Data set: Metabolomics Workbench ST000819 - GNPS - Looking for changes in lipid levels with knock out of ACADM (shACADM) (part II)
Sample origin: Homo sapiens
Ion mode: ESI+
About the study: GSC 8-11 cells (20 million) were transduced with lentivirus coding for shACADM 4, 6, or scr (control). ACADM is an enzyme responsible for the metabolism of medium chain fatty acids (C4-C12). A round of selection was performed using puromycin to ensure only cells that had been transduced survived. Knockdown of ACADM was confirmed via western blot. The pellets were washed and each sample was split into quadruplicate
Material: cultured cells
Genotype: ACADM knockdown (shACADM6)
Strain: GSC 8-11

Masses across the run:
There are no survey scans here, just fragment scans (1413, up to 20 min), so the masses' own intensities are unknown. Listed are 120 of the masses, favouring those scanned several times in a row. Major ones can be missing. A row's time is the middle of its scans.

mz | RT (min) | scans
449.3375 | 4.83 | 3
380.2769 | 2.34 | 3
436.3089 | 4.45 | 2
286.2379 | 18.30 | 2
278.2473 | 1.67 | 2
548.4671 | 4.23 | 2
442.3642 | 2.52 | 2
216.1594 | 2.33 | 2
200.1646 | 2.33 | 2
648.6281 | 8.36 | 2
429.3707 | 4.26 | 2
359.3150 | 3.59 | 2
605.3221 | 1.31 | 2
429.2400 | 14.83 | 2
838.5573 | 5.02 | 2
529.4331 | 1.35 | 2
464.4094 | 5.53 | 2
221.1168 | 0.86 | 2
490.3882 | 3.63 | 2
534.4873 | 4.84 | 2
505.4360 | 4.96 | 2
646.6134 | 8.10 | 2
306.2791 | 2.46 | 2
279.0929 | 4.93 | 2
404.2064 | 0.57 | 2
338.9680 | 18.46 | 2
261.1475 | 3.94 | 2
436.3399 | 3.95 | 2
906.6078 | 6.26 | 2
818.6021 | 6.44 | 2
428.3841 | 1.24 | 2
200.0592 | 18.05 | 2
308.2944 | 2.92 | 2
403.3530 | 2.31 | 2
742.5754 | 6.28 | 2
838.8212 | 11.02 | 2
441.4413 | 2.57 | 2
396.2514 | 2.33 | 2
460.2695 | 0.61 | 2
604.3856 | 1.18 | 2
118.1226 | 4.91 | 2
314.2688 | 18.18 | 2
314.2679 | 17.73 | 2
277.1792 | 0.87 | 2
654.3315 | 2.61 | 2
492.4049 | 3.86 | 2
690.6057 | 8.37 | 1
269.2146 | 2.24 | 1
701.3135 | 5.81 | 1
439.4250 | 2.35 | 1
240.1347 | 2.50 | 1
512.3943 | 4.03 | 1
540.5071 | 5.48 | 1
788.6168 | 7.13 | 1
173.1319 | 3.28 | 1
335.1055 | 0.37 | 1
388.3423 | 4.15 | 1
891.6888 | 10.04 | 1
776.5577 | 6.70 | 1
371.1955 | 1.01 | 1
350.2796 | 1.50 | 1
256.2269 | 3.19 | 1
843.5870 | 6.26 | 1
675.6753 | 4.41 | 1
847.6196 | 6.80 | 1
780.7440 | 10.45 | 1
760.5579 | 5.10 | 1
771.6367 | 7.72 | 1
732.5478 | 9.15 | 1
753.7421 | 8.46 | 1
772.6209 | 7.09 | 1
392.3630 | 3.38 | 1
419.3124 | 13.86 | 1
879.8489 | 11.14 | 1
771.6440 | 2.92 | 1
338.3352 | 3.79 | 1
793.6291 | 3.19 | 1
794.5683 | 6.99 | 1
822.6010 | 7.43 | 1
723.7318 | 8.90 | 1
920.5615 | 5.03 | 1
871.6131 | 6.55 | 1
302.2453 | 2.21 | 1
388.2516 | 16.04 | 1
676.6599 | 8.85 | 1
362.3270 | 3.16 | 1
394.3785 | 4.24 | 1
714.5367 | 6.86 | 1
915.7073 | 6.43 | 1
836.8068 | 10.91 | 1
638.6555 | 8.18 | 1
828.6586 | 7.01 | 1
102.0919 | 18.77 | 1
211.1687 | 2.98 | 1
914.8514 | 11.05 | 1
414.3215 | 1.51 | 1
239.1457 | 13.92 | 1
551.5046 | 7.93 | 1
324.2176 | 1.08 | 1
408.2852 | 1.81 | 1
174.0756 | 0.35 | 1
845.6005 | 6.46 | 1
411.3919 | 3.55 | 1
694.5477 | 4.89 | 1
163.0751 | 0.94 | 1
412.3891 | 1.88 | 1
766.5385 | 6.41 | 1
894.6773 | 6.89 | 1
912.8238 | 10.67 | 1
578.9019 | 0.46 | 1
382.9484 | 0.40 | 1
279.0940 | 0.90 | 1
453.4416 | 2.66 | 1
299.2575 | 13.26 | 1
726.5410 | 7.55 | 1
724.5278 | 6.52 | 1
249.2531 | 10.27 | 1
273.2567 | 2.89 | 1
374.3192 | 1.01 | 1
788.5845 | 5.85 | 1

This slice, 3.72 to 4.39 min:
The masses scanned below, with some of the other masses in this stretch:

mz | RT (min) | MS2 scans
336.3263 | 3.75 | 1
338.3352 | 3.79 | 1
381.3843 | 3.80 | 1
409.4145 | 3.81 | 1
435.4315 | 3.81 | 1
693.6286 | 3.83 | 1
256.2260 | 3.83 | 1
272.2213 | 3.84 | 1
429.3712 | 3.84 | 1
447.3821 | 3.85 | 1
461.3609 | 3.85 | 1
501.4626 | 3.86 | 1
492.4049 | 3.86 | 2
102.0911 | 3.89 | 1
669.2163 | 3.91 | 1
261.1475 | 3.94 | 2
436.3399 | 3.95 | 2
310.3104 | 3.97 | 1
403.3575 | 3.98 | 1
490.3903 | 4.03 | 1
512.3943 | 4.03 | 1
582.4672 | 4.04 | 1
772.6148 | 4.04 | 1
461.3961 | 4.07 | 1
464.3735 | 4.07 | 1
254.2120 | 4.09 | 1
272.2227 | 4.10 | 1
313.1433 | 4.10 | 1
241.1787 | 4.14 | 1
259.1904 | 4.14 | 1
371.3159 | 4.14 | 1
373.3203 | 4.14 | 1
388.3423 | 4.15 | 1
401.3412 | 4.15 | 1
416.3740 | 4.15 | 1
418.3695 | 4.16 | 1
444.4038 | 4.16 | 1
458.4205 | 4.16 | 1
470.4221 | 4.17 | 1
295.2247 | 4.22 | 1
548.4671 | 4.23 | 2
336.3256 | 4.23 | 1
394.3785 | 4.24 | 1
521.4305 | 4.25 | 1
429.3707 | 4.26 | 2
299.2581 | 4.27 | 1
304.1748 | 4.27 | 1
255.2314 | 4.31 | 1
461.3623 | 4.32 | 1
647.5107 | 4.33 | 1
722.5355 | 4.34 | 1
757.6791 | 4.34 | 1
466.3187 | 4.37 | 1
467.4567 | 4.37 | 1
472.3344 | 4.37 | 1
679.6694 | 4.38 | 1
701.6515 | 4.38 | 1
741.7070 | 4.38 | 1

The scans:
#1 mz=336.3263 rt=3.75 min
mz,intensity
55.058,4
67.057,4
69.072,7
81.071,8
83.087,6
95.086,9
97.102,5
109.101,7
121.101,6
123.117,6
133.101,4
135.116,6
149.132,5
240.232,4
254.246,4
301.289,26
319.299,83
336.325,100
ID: The ion is C22H42NO+. Estimated probability 1.00.
Peak formulas, by exact mass: m/z 95.086 C7H11+; m/z 97.102 C7H13+; m/z 109.101 C8H13+; m/z 121.101 C9H13+; m/z 123.117 C9H15+; m/z 133.101 C10H13+; m/z 135.116 C10H15+; m/z 149.132 C11H17+ (loss of C11H25NO); m/z 240.232 C15H30NO+ (loss of C7H12); m/z 254.246 C16H32NO+ (loss of C6H10); m/z 301.289 C22H37+ (loss of H2O + NH3); m/z 319.299 C22H39O+ (loss of NH3); m/z 336.325 precursor

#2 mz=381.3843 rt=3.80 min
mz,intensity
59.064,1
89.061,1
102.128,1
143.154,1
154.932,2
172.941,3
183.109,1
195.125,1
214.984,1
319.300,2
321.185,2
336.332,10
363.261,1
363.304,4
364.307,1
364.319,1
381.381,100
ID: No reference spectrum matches. No confident formula. By mass alone: 102.128 C6H16N+, 89.061 C4H9O2+.

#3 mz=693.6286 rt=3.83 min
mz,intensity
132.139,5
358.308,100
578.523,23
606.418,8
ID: Ion formula probably C44H82N2NaO2+. This ion alone may not settle the call. Estimated probability 0.84.
Peak formulas, by exact mass: m/z 132.139 C7H18NO+; m/z 358.308 C22H41NNaO+

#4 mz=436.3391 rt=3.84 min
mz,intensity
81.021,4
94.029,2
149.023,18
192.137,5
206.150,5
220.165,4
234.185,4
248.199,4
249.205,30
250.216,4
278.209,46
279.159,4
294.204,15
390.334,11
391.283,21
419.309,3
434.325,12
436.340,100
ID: Ion formula probably C26H46NO4+. This scan alone may not settle the call.

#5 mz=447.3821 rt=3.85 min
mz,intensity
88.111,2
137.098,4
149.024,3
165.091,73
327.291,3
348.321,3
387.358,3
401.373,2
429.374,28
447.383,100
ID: Tentatively Tocopherylquinone, CC1=C(C)C(=O)C(CCC(C)(O)CCCC(C)CCCC(C)CCCC(C)C)=C(C)C1=O or a related isomer (C29H50O3, [M+H]+). Estimated probability 0.54. Class: Prenol lipids.
Peak formulas, by exact mass: m/z 165.091 C10H13O2+; m/z 429.374 C29H49O2+ (loss of H2O); m/z 447.383 precursor

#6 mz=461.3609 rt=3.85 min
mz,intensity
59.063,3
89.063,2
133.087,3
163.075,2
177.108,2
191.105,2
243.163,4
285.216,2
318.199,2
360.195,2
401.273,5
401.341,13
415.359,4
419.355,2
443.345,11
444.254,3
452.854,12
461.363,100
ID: Ion formula probably C29H49O4+.

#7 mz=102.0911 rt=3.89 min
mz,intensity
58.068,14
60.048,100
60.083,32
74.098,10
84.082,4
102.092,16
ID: Ion formula probably C5H12NO+.

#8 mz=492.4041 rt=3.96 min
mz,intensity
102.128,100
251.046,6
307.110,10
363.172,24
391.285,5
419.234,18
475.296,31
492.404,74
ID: Ion formula probably C30H54NO4+. The call may need more than this one scan. Estimated probability 0.58.
Peak formulas, by exact mass: m/z 391.285 C24H39O4+ (loss of C6H15N); m/z 492.404 precursor

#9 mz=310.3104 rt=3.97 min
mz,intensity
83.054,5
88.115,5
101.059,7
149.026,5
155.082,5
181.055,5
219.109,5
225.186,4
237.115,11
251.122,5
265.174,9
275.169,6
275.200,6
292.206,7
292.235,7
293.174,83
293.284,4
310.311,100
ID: Ion formula probably C20H40NO+. The call may need more than this one scan.

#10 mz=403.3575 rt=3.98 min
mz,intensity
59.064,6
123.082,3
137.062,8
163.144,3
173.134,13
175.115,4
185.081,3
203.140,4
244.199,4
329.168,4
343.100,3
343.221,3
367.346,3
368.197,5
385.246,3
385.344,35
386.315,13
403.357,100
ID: Ion formula probably C27H47O2+.

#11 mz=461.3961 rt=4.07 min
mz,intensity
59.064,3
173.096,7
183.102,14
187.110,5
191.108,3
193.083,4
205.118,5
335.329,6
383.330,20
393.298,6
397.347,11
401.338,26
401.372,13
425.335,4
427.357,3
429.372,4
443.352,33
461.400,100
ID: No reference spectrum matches. No confident formula.

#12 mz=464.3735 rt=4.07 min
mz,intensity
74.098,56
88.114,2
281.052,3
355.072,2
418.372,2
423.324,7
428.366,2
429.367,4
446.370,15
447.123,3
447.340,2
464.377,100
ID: Ion formula probably C28H50NO4+. This scan alone may not settle the call.

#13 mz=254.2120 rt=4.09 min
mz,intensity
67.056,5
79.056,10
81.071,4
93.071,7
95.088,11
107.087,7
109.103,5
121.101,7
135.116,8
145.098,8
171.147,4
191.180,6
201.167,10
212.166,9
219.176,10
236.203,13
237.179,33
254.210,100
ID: Ion formula probably C15H28NO2+.

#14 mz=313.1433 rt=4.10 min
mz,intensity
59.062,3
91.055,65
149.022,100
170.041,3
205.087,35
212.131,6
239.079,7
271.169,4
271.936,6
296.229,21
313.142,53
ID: Ion formula probably C19H21O4+. The call may need more than this one scan. Estimated probability 0.65.
Chance of each structure for C19H20O4 [M+H]+: Benzyl butyl phthalate, CCCCOC(=O)c1ccccc1C(=O)OCc1ccccc1 (0.48); none of these (0.52)
Peak formulas, by exact mass: m/z 91.055 C7H7+; m/z 149.022 C8H5O3+ (loss of C11H16O); m/z 205.087 C12H13O3+ (loss of C7H8O); m/z 313.142 precursor

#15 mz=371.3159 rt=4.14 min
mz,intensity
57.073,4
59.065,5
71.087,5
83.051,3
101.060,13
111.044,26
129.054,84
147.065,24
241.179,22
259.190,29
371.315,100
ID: [M+H]+ of Di(2-ethylhexyl) adipate (C22H42O4); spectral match. CCCCC(CC)COC(=O)CCCCC(=O)OCC(CC)CCCC. Class: Lipids and lipid-like molecules > Fatty Acyls.
Peak formulas, by exact mass: m/z 101.060 C5H9O2+; m/z 111.044 C6H7O2+; m/z 129.054 C6H9O3+; m/z 147.065 C6H11O4+; m/z 241.179 C14H25O3+ (*C(=O)CCCCC(=O)OCC(CC)CCCC); m/z 259.190 C14H27O4+ (*OC(=O)CCCCC(=O)OCC(CC)CCCC); m/z 371.315 precursor

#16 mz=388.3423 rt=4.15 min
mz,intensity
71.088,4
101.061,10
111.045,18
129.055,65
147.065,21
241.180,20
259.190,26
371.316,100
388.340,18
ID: Elutes with scan 15, and together they fit one molecule, C22H42O4, as [M+H]+ there and [M+NH4]+ here. So this ion is probably C22H46NO4+.
Peak formulas, by exact mass: m/z 101.061 C5H9O2+; m/z 111.045 C6H7O2+; m/z 129.055 C6H9O3+; m/z 147.065 C6H11O4+; m/z 259.190 C14H27O4+ (loss of C8H19N); m/z 371.316 C22H43O4+ (loss of NH3); m/z 388.340 precursor

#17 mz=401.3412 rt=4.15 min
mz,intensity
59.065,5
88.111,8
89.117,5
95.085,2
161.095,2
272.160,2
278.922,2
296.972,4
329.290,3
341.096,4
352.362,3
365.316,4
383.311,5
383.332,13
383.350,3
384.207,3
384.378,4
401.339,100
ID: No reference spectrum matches. No confident formula. Losses from the precursor: H2O to 383.332. By mass alone: 95.085 C7H11+.

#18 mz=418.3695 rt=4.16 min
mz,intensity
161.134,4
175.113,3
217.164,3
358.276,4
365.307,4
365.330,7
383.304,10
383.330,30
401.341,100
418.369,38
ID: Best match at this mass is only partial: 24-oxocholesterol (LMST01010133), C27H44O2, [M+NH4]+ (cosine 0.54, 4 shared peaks). Candidate ion formulas, none certain: C27H48NO2+, score 0.66. If C27H48NO2+: fragments: 401.341 C27H45O2+, 383.330 C27H43O+.

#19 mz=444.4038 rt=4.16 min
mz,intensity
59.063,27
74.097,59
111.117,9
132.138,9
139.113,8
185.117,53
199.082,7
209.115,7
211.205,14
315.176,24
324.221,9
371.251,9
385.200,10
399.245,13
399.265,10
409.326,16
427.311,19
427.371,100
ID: Ion formula probably C26H54NO4+. This scan alone may not settle the call.

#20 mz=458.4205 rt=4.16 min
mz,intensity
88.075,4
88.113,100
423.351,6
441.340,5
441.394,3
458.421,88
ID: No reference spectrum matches. Candidate ion formulas, none certain: C27H56NO4+, score 0.90. By mass alone: 88.113 C5H14N+.

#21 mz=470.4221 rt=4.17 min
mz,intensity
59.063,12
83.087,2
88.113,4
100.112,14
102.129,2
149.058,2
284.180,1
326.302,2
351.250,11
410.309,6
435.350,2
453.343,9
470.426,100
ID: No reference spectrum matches. No confident formula. By mass alone: 102.129 C6H16N+, 100.112 C6H14N+, 88.113 C5H14N+.

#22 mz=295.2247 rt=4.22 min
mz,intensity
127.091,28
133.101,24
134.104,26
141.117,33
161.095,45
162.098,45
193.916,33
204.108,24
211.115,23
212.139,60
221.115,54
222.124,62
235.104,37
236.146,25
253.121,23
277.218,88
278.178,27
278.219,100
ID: Ion formula probably C18H31O3+. This scan alone may not settle the call.

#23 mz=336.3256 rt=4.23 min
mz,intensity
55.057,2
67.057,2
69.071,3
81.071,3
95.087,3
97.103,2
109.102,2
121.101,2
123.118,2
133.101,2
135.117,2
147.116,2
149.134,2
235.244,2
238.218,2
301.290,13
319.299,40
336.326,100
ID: The ion is C22H42NO+. This scan alone may not settle the call. Estimated probability 0.98.
Peak formulas, by exact mass: m/z 109.102 C8H13+; m/z 121.101 C9H13+; m/z 133.101 C10H13+; m/z 135.117 C10H15+; m/z 147.116 C11H15+; m/z 301.290 C22H37+ (loss of H2O + NH3); m/z 319.299 C22H39O+ (loss of NH3); m/z 336.326 precursor

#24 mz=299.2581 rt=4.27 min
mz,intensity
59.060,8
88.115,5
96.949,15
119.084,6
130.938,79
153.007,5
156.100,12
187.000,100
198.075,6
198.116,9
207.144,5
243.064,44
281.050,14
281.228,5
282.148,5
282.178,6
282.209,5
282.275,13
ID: Ion formula probably C18H35O3+. The call may need more than this one scan. Some main peaks are unassigned, so the spectrum may be mixed.

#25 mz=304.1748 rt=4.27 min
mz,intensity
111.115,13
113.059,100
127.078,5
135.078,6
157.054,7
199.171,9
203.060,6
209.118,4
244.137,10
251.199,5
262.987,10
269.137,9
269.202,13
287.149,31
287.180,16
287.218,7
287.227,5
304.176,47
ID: Ion formula probably C14H26NO6+. Estimated probability 0.80.
Chance of each structure for C14H22O6 [M+NH4]+: C=C(C)C(=O)OCCOCCOCCOC(=O)C(=C)C (0.44); none of these (0.56)
Peak formulas, by exact mass: m/z 113.059 C6H9O2+ (loss of C8H17NO4); m/z 209.118 C12H17O3+; m/z 269.137 C14H21O5+ (loss of H2O + NH3); m/z 287.149 C14H23O6+ (loss of NH3); m/z 304.176 precursor

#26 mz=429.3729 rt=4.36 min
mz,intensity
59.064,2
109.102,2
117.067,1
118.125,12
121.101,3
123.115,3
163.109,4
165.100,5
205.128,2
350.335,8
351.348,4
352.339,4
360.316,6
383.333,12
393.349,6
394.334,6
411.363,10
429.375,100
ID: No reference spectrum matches. No confident formula. Losses from the precursor: H2O to 411.363, H2O + NH3 to 394.334. By mass alone: 121.101 C9H13+.

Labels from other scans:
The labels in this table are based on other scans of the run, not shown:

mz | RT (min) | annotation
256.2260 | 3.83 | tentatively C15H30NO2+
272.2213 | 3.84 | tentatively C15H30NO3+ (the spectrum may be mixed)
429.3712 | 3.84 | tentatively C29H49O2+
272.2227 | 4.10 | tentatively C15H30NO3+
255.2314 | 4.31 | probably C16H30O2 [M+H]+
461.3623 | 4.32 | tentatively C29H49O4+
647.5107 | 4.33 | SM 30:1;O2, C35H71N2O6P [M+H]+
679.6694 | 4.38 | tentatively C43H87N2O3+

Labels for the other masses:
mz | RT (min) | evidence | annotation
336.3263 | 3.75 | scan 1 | C22H42NO+
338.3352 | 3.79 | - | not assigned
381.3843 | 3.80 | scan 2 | not assigned
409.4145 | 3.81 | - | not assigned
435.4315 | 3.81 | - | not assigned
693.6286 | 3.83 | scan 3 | tentatively C44H82N2NaO2+
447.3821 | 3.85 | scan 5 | tentatively Tocopherylquinone or an isomer, C29H50O3 [M+H]+
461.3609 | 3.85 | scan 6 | tentatively C29H49O4+
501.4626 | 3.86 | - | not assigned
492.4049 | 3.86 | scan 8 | tentatively C30H54NO4+
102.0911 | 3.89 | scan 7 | tentatively C5H12NO+
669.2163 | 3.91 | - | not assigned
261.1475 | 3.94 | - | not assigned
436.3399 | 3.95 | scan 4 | tentatively C26H46NO4+
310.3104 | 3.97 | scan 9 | tentatively C20H40NO+
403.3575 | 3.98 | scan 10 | tentatively C27H47O2+
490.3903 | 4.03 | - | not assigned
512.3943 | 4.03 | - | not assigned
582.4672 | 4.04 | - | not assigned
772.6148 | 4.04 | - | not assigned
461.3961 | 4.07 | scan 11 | not assigned
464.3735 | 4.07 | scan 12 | tentatively C28H50NO4+
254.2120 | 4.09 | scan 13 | tentatively C15H28NO2+
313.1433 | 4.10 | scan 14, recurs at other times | tentatively C19H21O4+ (perhaps background, or a peak's tail)
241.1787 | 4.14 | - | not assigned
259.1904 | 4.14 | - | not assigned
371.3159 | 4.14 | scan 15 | putatively Di(2-ethylhexyl) adipate, C22H42O4 [M+H]+, usually a lab contaminant
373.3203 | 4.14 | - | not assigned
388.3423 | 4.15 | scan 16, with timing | probably [M+NH4]+ of the molecule that gives 371.3159 (putatively Di(2-ethylhexyl) adipate), usually a lab contaminant
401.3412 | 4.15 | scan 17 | not assigned
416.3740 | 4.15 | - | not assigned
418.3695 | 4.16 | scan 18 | not assigned
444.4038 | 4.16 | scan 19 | tentatively C26H54NO4+
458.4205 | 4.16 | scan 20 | not assigned
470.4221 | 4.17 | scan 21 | not assigned
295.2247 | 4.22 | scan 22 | tentatively C18H31O3+
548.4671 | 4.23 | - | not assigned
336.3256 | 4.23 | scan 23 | probably C22H42NO+
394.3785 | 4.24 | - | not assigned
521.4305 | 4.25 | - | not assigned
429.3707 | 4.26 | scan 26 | not assigned
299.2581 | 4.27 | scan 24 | tentatively C18H35O3+ (the spectrum may be mixed)
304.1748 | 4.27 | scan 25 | tentatively C14H26NO6+
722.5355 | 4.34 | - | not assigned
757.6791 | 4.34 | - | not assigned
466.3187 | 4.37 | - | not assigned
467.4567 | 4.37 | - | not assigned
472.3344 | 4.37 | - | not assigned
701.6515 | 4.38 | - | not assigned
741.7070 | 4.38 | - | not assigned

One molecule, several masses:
- At 4.14 min, 2 masses probably come from one molecule, putatively Di(2-ethylhexyl) adipate (C22H42O4), usually a lab contaminant: 371.3159 [M+H]+ and 388.3423 [M+NH4]+.